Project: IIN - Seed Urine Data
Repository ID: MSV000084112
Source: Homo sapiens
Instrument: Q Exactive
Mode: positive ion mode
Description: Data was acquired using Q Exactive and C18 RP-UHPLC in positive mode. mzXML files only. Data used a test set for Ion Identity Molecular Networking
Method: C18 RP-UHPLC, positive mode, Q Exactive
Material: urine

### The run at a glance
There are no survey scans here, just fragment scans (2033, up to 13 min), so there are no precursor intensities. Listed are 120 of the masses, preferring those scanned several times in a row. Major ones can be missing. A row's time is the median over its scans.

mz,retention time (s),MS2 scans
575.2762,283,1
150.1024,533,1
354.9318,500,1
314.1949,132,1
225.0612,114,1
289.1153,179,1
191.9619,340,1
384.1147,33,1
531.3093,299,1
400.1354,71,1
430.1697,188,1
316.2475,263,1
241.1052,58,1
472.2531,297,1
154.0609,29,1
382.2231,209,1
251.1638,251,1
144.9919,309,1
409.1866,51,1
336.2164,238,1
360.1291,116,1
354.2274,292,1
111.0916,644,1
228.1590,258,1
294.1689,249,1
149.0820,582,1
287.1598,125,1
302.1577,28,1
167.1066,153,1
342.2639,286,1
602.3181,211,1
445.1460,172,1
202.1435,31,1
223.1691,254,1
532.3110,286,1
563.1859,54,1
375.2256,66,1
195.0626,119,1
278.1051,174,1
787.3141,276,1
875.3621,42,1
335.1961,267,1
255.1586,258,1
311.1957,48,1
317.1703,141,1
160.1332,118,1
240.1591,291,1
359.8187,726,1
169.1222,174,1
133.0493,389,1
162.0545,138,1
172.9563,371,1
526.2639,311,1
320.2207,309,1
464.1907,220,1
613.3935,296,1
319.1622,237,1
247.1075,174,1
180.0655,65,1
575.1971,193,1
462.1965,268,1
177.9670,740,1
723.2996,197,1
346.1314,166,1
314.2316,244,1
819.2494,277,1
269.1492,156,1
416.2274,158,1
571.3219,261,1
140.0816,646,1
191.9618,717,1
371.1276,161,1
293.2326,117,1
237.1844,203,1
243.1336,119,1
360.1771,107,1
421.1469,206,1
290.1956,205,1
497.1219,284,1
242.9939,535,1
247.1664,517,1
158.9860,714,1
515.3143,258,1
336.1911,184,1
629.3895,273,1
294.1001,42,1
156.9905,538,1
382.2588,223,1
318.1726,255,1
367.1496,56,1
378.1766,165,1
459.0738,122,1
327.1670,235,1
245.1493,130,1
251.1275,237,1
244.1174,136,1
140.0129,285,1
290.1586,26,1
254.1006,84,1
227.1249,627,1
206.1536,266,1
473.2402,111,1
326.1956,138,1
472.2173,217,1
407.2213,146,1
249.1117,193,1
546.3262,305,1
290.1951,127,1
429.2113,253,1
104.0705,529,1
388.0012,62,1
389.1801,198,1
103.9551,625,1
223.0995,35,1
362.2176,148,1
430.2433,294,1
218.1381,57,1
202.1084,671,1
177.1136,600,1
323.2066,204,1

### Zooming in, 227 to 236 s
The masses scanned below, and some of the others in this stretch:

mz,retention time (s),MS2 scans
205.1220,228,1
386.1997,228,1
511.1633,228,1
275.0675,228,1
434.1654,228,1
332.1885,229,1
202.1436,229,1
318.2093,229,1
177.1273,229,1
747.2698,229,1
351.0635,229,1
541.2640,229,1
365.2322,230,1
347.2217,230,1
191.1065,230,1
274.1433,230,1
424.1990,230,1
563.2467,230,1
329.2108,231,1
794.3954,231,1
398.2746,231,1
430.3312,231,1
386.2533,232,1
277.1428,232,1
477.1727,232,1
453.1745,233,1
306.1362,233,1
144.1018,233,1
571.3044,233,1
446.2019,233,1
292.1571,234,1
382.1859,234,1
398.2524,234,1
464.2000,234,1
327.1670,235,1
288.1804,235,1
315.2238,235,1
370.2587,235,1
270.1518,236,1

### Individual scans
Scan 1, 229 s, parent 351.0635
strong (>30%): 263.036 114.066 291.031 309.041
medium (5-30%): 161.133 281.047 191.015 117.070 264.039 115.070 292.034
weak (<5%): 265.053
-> Small ions: 117.070 C9H9+, 114.066 C4H8N3O+. No confident formula. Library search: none.

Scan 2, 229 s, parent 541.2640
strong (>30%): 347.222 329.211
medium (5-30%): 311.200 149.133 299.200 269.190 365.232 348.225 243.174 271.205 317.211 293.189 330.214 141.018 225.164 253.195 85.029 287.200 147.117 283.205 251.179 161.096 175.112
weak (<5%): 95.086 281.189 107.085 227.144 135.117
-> Tentatively CC12CCC(OC3OC(C(=O)O)C(O)C(O)C3O)CC1CCC1C2C(=O)CC2(C)C1CCC2(O)C(=O)CO or a related isomer (C27H40O11, [M+H]+). Likely class: Steroids and steroid derivatives.
Peak assignments: 85.029 = C4H5O2+ | 95.086 = C7H11+ | 107.085 = C8H11+ | 135.117 = C10H15+ | 141.018 = C6H5O4+ | 147.117 = C11H15+ | 149.133 = C11H17+ | 161.096 = C11H13O+ | 175.112 = C12H15O+ | 225.164 = C17H21+ | 227.144 = C16H19O+ | 243.174 = C17H23O+ | 251.179 = C19H23+ | 253.195 = C19H25+ | 269.190 = C19H25O+ | 271.205 = C19H27O+ | 281.189 = C20H25O+ | 283.205 = C20H27O+ | 287.200 = C19H27O2+ | 293.189 = C21H25O+ | 299.200 = C20H27O2+ | 311.200 = C21H27O2+ | 317.211 = C20H29O3+ | 329.211 = C21H29O3+ | 347.222 = C21H31O4+ loss of C6H10O7 | 365.232 = C21H33O5+ loss of C6H8O6
Possible structures for C27H40O11 [M+H]+ (probability): CC12CCC(OC3OC(C(=O)O)C(O)C(O)C3O)CC1CCC1C2C(=O)CC2(C)C1CCC2(O)C(=O)CO 33% | CC12CCC(O)CC1CCC1C2C(=O)CC2(C)C1CCC2(O)C(=O)COC1OC(C(=O)O)C(O)C(O)C1O 23% | other 44%

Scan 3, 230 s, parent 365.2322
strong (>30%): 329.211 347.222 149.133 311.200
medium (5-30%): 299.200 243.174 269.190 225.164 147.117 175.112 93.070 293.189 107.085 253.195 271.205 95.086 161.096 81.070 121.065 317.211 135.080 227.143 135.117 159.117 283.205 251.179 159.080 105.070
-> Ion formula C21H33O5+; adduct and structure open. Likely class: Steroids and steroid derivatives.
Peak assignments: 81.070 = C6H9+ | 93.070 = C7H9+ | 95.086 = C7H11+ | 105.070 = C8H9+ | 107.085 = C8H11+ | 121.065 = C8H9O+ | 135.080 = C9H11O+ | 135.117 = C10H15+ | 147.117 = C11H15+ | 149.133 = C11H17+ | 159.080 = C11H11O+ | 159.117 = C12H15+ | 161.096 = C11H13O+ | 175.112 = C12H15O+ loss of C9H18O4 | 243.174 = C17H23O+ loss of C4H10O4 | 251.179 = C19H23+ | 253.195 = C19H25+ | 269.190 = C19H25O+ | 271.205 = C19H27O+ loss of C2H6O4 | 283.205 = C20H27O+ | 293.189 = C21H25O+ | 299.200 = C20H27O2+ | 311.200 = C21H27O2+ loss of 3 H2O | 317.211 = C20H29O3+ loss of CH4O2 | 329.211 = C21H29O3+ loss of 2 H2O | 347.222 = C21H31O4+ loss of H2O

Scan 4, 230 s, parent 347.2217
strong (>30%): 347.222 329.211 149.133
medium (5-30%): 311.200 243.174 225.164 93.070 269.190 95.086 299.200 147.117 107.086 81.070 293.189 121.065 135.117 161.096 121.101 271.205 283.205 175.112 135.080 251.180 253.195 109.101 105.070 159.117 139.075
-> Ion formula C21H31O4+; adduct and structure open. Likely class: Steroids and steroid derivatives.
Peak assignments: 81.070 = C6H9+ | 93.070 = C7H9+ | 95.086 = C7H11+ | 105.070 = C8H9+ | 107.086 = C8H11+ | 109.101 = C8H13+ | 121.065 = C8H9O+ | 121.101 = C9H13+ | 135.080 = C9H11O+ | 135.117 = C10H15+ | 139.075 = C8H11O2+ | 147.117 = C11H15+ | 149.133 = C11H17+ loss of C10H14O4 | 159.117 = C12H15+ loss of C9H16O4 | 161.096 = C11H13O+ loss of C10H18O3 | 175.112 = C12H15O+ loss of C9H16O3 | 225.164 = C17H21+ loss of C4H10O4 | 243.174 = C17H23O+ loss of C4H8O3 | 251.180 = C19H23+ | 253.195 = C19H25+ loss of C2H6O4 | 269.190 = C19H25O+ loss of C2H6O3 | 271.205 = C19H27O+ loss of C2H4O3 | 283.205 = C20H27O+ loss of CH2O2 + H2O | 293.189 = C21H25O+ loss of 3 H2O | 299.200 = C20H27O2+ loss of CH4O2 | 311.200 = C21H27O2+ loss of 2 H2O | 329.211 = C21H29O3+ loss of H2O | 347.222 = precursor

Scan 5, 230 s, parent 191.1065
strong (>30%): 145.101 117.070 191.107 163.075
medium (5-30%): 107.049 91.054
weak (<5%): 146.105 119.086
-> Ion formula C12H15O2+; adduct and structure open. Possibly formed in the source.
Peak assignments: 91.054 = C7H7+ loss of C5H8O2 | 107.049 = C7H7O+ loss of C5H8O | 117.070 = C9H9+ loss of C3H6O2 | 119.086 = C9H11+ loss of C3H4O2 | 145.101 = C11H13+ loss of CH2O2 | 163.075 = C10H11O2+ loss of C2H4 | 191.107 = precursor

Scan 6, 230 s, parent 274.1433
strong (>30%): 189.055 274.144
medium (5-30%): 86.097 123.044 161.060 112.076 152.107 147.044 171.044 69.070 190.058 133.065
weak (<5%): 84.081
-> [M+H]+ of C16H19NO3; best candidate, uncertain: O=C(C=CC=Cc1ccc(O)c(O)c1)N1CCCCC1. Likely class: Piperidines.
Peak assignments: 69.070 = C5H9+ | 84.081 = C5H10N+ loss of C11H10O3 | 86.097 = C5H12N+ loss of C11H8O3 | 112.076 = C6H10NO+ loss of C10H10O2 | 123.044 = C7H7O2+ loss of C9H13NO | 133.065 = C9H9O+ loss of C7H11NO2 | 147.044 = C9H7O2+ loss of C7H13NO | 152.107 = C9H14NO+ loss of C7H6O2 | 161.060 = C10H9O2+ loss of C6H11NO | 171.044 = C11H7O2+ loss of C5H13NO | 189.055 = C11H9O3+ loss of C5H11N | 274.144 = precursor
Possible structures for C16H19NO3 [M+H]+ (probability): O=C(C=CC=Cc1ccc(O)c(O)c1)N1CCCCC1 66% | other 34%

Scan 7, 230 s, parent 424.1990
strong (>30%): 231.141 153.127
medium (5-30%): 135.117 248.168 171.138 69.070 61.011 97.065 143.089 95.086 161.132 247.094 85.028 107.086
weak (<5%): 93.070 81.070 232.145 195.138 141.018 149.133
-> Losses from the precursor: C6H8O6 to 248.168. Candidate ion formulas, none certain: C18H34NO8S+, score 0.73. If right, neutral C18H30O8S, [M+NH4]+. Under C18H34NO8S+: assigned ions: 248.168 C12H26NO2S+, 231.141 C12H23O2S+, 195.138 C12H19O2+, 171.138 C10H19O2+, 161.132 C12H17+, 153.127 C10H17O+, 149.133 C11H17+, 143.089 C8H15S+, 141.018 C6H5O4+, 135.117 C10H15+, 107.086 C8H11+, 97.065 C6H9O+, 95.086 C7H11+, 93.070 C7H9+, 85.028 C4H5O2+, 81.070 C6H9+, 69.070 C5H9+, 61.011 C2H5S+. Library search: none.

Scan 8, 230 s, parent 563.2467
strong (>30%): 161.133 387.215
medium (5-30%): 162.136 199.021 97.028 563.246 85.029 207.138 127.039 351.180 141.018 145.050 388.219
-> Elutes with scan 2, and together they fit one molecule, C27H40O11, as [M+H]+ there and [M+Na]+ here. That would make the ion C27H40NaO11+.
Peak assignments: 85.029 = C4H5O2+ | 97.028 = C5H5O2+ | 127.039 = C6H7O3+ | 141.018 = C6H5O4+ | 145.050 = C6H9O4+ | 161.133 = C12H17+ | 199.021 = C6H8NaO6+ | 207.138 = C13H19O2+ | 351.180 = C19H27O6+ | 387.215 = C21H32NaO5+ loss of C6H8O6 | 563.246 = precursor
Possible structures for C27H40O11 [M+Na]+ (probability): Tetrahydroaldosterone-3-glucuronide, CC12CCC(OC3OC(C(=O)O)C(O)C(O)C3O)CC1CCC1C2C2CC3(C(O)O2)C(C(=O)CO)CCC13 13% | CC12CCC(O)CC1CCC1C2C(=O)CC2(C)C1CCC2(O)C(=O)COC1OC(C(=O)O)C(O)C(O)C1O 10% | other 77%

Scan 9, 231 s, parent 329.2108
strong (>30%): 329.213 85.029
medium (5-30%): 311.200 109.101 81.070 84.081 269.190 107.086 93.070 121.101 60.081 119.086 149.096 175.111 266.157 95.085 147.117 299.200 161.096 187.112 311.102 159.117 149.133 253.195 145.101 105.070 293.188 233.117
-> The ion is best explained as C21H29O3+.
Peak assignments: 81.070 = C6H9+ | 85.029 = C4H5O2+ | 93.070 = C7H9+ | 95.085 = C7H11+ | 105.070 = C8H9+ | 107.086 = C8H11+ | 109.101 = C8H13+ | 119.086 = C9H11+ | 121.101 = C9H13+ | 145.101 = C11H13+ loss of C10H16O3 | 147.117 = C11H15+ loss of C10H14O3 | 149.096 = C10H13O+ loss of C11H16O2 | 149.133 = C11H17+ loss of C10H12O3 | 159.117 = C12H15+ loss of C9H14O3 | 161.096 = C11H13O+ loss of C10H16O2 | 175.111 = C12H15O+ loss of C9H14O2 | 187.112 = C13H15O+ loss of C8H14O2 | 233.117 = C14H17O3+ loss of C7H12 | 253.195 = C19H25+ loss of C2H4O3 | 269.190 = C19H25O+ loss of C2H4O2 | 299.200 = C20H27O2+ loss of CH2O | 311.200 = C21H27O2+ loss of H2O | 329.213 = precursor

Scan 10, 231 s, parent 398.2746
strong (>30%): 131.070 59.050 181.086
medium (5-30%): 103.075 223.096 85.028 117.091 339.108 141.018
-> Ion C18H40NO8+, likely [M+NH4]+ of C18H36O8; structure open. Likely class: Organooxygen compounds.
Peak assignments: 59.050 = C3H7O+ | 85.028 = C4H5O2+ | 103.075 = C5H11O2+ | 117.091 = C6H13O2+ | 131.070 = C6H11O3+ | 141.018 = C6H5O4+ | 181.086 = C10H13O3+
Possible structures for C18H36O8 [M+NH4]+ (probability): CC(O)COC(C)COC(C)COC(C)COC(C)COC(C)C(=O)O (in silico) 20% | CC(O)COC(C)COC(C)COC(C)C(=O)OC(C)COC(C)CO 3% | other 77%

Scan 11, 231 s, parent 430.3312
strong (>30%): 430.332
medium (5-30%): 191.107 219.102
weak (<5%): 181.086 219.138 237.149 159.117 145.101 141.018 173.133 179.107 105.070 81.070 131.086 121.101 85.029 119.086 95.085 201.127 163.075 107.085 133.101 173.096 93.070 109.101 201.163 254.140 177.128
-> Ion formula C27H44NO3+; adduct and structure open.
Peak assignments: 81.070 = C6H9+ | 85.029 = C4H5O2+ | 93.070 = C7H9+ | 95.085 = C7H11+ | 105.070 = C8H9+ | 107.085 = C8H11+ | 109.101 = C8H13+ | 119.086 = C9H11+ | 121.101 = C9H13+ | 131.086 = C10H11+ | 133.101 = C10H13+ | 145.101 = C11H13+ | 159.117 = C12H15+ | 163.075 = C10H11O2+ | 173.096 = C12H13O+ | 173.133 = C13H17+ | 177.128 = C12H17O+ | 179.107 = C11H15O2+ | 181.086 = C10H13O3+ | 191.107 = C12H15O2+ | 201.127 = C14H17O+ | 201.163 = C15H21+ | 219.102 = C13H15O3+ | 219.138 = C14H19O2+ | 237.149 = C14H21O3+ loss of C13H23N | 430.332 = precursor

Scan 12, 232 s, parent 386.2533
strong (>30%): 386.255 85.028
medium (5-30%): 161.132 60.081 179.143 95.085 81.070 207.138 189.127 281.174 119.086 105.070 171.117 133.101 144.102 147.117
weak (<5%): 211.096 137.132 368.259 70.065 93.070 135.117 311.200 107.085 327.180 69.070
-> Lipid: CAR 13:2;O2 (C20H35NO6, [M+H]+).
Peak assignments: 60.081 = C3H10N+ | 69.070 = C5H9+ | 70.065 = C4H8N+ | 81.070 = C6H9+ | 85.028 = C4H5O2+ | 93.070 = C7H9+ | 95.085 = C7H11+ | 105.070 = C8H9+ | 107.085 = C8H11+ | 119.086 = C9H11+ | 133.101 = C10H13+ | 135.117 = C10H15+ | 137.132 = C10H17+ | 144.102 = C7H14NO2+ | 147.117 = C11H15+ | 161.132 = C12H17+ | 171.117 = C13H15+ | 179.143 = C12H19O+ | 189.127 = C13H17O+ | 207.138 = C13H19O2+ loss of C7H17NO4 | 211.096 = C11H15O4+ loss of C9H21NO2 | 281.174 = C16H25O4+ loss of C4H11NO2 | 327.180 = C17H27O6+ loss of C3H9N | 386.255 = precursor

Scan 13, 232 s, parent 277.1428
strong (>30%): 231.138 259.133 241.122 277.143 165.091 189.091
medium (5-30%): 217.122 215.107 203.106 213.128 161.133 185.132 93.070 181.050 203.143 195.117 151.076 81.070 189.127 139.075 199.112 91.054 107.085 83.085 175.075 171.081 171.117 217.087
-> Ion formula C16H21O4+; adduct and structure open.
Peak assignments: 81.070 = C6H9+ loss of C10H12O4 | 83.085 = C6H11+ loss of C10H10O4 | 91.054 = C7H7+ loss of C9H14O4 | 93.070 = C7H9+ loss of C9H12O4 | 107.085 = C8H11+ loss of C8H10O4 | 139.075 = C8H11O2+ loss of C8H10O2 | 151.076 = C9H11O2+ loss of C7H10O2 | 161.133 = C12H17+ loss of C4H4O4 | 165.091 = C10H13O2+ loss of C6H8O2 | 171.081 = C12H11O+ loss of C4H10O3 | 171.117 = C13H15+ loss of C3H6O4 | 175.075 = C11H11O2+ loss of C5H10O2 | 181.050 = C9H9O4+ loss of C7H12 | 185.132 = C14H17+ loss of C2H4O4 | 189.091 = C12H13O2+ loss of C4H8O2 | 189.127 = C13H17O+ loss of C3H4O3 | 195.117 = C15H15+ | 199.112 = C14H15O+ loss of C2H6O3 | 203.106 = C13H15O2+ loss of C3H6O2 | 203.143 = C14H19O+ loss of C2H2O3 | 213.128 = C15H17O+ loss of CH2O2 + H2O | 215.107 = C14H15O2+ loss of C2H6O2 | 217.087 = C13H13O3+ loss of C3H8O | 217.122 = C14H17O2+ loss of C2H4O2 | 231.138 = C15H19O2+ loss of CH2O2 | 241.122 = C16H17O2+ loss of 2 H2O | 259.133 = C16H19O3+ loss of H2O | 277.143 = precursor

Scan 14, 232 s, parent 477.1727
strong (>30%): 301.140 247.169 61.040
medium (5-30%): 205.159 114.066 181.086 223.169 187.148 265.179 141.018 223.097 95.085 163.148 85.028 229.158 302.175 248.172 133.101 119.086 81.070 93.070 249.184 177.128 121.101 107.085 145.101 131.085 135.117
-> Ion C22H30NaO10+, likely [M+Na]+ of C22H30O10; structure open.
Peak assignments: 81.070 = C6H9+ | 85.028 = C4H5O2+ | 93.070 = C7H9+ | 95.085 = C7H11+ | 107.085 = C8H11+ | 119.086 = C9H11+ | 121.101 = C9H13+ | 131.085 = C10H11+ | 133.101 = C10H13+ | 135.117 = C10H15+ | 141.018 = C6H5O4+ | 145.101 = C11H13+ | 163.148 = C12H19+ | 177.128 = C12H17O+ | 181.086 = C10H13O3+ | 187.148 = C14H19+ | 205.159 = C14H21O+ | 223.097 = C12H15O4+ | 223.169 = C14H23O2+ | 229.158 = C16H21O+ | 247.169 = C16H23O2+ | 249.184 = C16H25O2+ | 265.179 = C16H25O3+ | 301.140 = C16H22NaO4+ loss of C6H8O6

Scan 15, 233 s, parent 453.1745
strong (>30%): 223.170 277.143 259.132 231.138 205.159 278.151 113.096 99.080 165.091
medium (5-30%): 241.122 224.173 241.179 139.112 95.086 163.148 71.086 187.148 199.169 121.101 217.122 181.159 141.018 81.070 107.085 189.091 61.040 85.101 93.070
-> Ion C22H29O10+, likely [M+H]+ of C22H28O10; structure open.
Peak assignments: 71.086 = C5H11+ | 81.070 = C6H9+ | 85.101 = C6H13+ | 93.070 = C7H9+ | 95.086 = C7H11+ | 99.080 = C6H11O+ | 107.085 = C8H11+ | 113.096 = C7H13O+ | 121.101 = C9H13+ | 139.112 = C9H15O+ | 141.018 = C6H5O4+ | 163.148 = C12H19+ | 165.091 = C10H13O2+ | 181.159 = C12H21O+ | 187.148 = C14H19+ | 189.091 = C12H13O2+ | 199.169 = C12H23O2+ | 205.159 = C14H21O+ | 217.122 = C14H17O2+ | 223.170 = C14H23O2+ | 231.138 = C15H19O2+ | 241.122 = C16H17O2+ | 241.179 = C14H25O3+ | 259.132 = C16H19O3+ loss of C6H10O7 | 277.143 = C16H21O4+ loss of C6H8O6 | 278.151 = C16H22O4+•

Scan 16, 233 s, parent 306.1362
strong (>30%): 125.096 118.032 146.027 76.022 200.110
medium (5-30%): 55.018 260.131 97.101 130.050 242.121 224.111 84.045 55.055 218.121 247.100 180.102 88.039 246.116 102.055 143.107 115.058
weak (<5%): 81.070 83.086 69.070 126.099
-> Ion C13H24NO5S+, likely [M+H]+ of C13H23NO5S; structure open. Likely class: Carboxylic acids and derivatives.
Peak assignments: 55.018 = C3H3O+ | 55.055 = C4H7+ | 69.070 = C5H9+ | 76.022 = C2H6NS+ | 81.070 = C6H9+ | 83.086 = C6H11+ | 84.045 = C4H6NO+ | 88.039 = C3H6NO2+ | 97.101 = C7H13+ | 102.055 = C4H8NO2+ | 115.058 = C6H11S+ loss of C7H13NO5 | 118.032 = C4H8NOS+ loss of C9H16O4 | 125.096 = C8H13O+ loss of C5H11NO4S | 130.050 = C5H8NO3+ loss of C8H16O2S | 143.107 = C8H15O2+ loss of C5H9NO3S | 146.027 = C5H8NO2S+ loss of C8H16O3 | 180.102 = C10H14NO2+ | 200.110 = C10H18NOS+ loss of C3H6O4 | 218.121 = C10H20NO2S+ loss of C3H4O3 | 224.111 = C12H18NOS+ | 242.121 = C12H20NO2S+ loss of CH2O2 + H2O | 246.116 = C11H20NO3S+ loss of C2H4O2 | 247.100 = C11H19O4S+ loss of C2H5NO | 260.131 = C12H22NO3S+ loss of CH2O2

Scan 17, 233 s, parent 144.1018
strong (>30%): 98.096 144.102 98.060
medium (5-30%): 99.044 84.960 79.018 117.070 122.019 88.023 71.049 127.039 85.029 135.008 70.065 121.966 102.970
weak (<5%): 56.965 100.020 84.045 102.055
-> Ion formula C7H14NO2+; adduct and structure open. Likely class: Carboxylic acids and derivatives. Possibly formed in the source.
Peak assignments: 70.065 = C4H8N+ loss of C3H6O2 | 71.049 = C4H7O+ loss of C3H7NO | 79.018 = C5H3O+ | 84.045 = C4H6NO+ loss of C3H8O | 85.029 = C4H5O2+ loss of C3H9N | 98.060 = C5H8NO+ loss of C2H6O | 98.096 = C6H12N+ loss of CH2O2 | 99.044 = C5H7O2+ loss of C2H7N | 102.055 = C4H8NO2+ loss of C3H6 | 144.102 = precursor

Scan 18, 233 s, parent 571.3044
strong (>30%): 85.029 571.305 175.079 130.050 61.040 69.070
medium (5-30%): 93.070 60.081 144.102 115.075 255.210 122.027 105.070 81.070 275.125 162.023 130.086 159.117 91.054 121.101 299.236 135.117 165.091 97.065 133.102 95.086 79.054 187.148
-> Small ions: 165.091 C10H13O2+, 159.117 C12H15+, 144.102 C7H14NO2+, 135.117 C10H15+, 133.102 C10H13+, 130.086 C6H12NO2+, 130.050 C5H8NO3+, 121.101 C9H13+, 115.075 C6H11O2+, 105.070 C8H9+, 97.065 C6H9O+, 95.086 C7H11+, 93.070 C7H9+, 91.054 C7H7+, 85.029 C4H5O2+, 81.070 C6H9+, 79.054 C6H7+, 69.070 C5H9+, 60.081 C3H10N+. Often a marker: 85.029 (the acylcarnitine marker); isomers are possible. Candidate ion formulas, none certain: C28H47N2O8S+, score 0.14. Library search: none.

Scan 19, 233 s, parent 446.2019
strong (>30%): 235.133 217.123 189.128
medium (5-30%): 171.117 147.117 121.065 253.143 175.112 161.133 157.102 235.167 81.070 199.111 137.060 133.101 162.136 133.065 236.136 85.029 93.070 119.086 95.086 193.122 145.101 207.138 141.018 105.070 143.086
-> Ion C20H32NO10+, likely [M+NH4]+ of C20H28O10; structure open.
Peak assignments: 81.070 = C6H9+ | 85.029 = C4H5O2+ | 93.070 = C7H9+ | 95.086 = C7H11+ | 105.070 = C8H9+ | 119.086 = C9H11+ | 121.065 = C8H9O+ | 133.065 = C9H9O+ | 133.101 = C10H13+ | 137.060 = C8H9O2+ | 141.018 = C6H5O4+ | 143.086 = C11H11+ | 145.101 = C11H13+ | 147.117 = C11H15+ | 157.102 = C12H13+ | 161.133 = C12H17+ | 171.117 = C13H15+ | 175.112 = C12H15O+ | 189.128 = C13H17O+ | 193.122 = C12H17O2+ | 199.111 = C14H15O+ | 207.138 = C13H19O2+ | 217.123 = C14H17O2+ | 235.133 = C14H19O3+ | 253.143 = C14H21O4+ loss of C6H11NO6

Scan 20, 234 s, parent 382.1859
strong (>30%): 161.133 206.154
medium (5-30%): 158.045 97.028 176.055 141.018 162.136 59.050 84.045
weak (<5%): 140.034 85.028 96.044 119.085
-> Ion C19H28NO7+, likely [M+H]+ of C19H27NO7; structure open.
Peak assignments: 59.050 = C3H7O+ | 84.045 = C4H6NO+ | 85.028 = C4H5O2+ | 96.044 = C5H6NO+ | 97.028 = C5H5O2+ | 119.085 = C9H11+ | 140.034 = C6H6NO3+ | 141.018 = C6H5O4+ | 158.045 = C6H8NO4+ | 161.133 = C12H17+ | 176.055 = C6H10NO5+ | 206.154 = C13H20NO+ loss of C6H8O6

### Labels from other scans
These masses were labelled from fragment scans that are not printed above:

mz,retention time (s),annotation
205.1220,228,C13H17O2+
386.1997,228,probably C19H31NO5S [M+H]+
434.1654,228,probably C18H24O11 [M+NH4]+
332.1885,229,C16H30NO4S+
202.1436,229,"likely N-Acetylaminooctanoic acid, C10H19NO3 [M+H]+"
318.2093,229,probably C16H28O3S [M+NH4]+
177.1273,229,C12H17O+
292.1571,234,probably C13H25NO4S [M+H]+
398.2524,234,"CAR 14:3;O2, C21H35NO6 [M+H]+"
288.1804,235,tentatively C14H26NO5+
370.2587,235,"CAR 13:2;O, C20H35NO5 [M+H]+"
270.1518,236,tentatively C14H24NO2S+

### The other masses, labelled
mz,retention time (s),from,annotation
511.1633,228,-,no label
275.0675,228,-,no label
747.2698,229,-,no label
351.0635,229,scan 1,no label
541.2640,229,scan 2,"tentatively CC12CCC(OC3OC(C(=O)O)C(O)C(O)C3O)CC1CCC1C2C(=O)CC2(C)C1CCC2(O)C(=O)CO or an isomer, C27H40O11 [M+H]+"
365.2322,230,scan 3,C21H33O5+
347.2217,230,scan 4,C21H31O4+
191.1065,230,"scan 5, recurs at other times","C12H15O2+ (perhaps background, or a peak's tail)"
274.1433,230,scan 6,"tentatively O=C(C=CC=Cc1ccc(O)c(O)c1)N1CCCCC1, C16H19NO3 [M+H]+"
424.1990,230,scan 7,no label
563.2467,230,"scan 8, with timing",probably [M+Na]+ of the molecule that gives 541.2640 (C27H40O11)
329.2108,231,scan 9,C21H29O3+
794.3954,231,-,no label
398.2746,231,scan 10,probably C18H36O8 [M+NH4]+
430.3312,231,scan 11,C27H44NO3+
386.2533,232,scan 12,"CAR 13:2;O2, C20H35NO6 [M+H]+"
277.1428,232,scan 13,C16H21O4+
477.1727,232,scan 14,probably C22H30O10 [M+Na]+
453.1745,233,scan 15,probably C22H28O10 [M+H]+
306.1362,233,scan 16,probably C13H23NO5S [M+H]+
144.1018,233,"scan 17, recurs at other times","C7H14NO2+ (perhaps background, or a peak's tail)"
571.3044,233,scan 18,no label
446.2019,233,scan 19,probably C20H28O10 [M+NH4]+
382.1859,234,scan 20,probably C19H27NO7 [M+H]+
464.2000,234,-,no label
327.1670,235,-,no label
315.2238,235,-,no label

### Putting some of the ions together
- At 229 s, 2 masses probably come from one molecule, tentatively CC12CCC(OC3OC(C(=O)O)C(O)C(O)C3O)CC1CCC1C2C(=O)CC2(C)C1CCC2(O)C(=O)CO or an isomer (C27H40O11): 541.2640 [M+H]+ and 563.2467 [M+Na]+.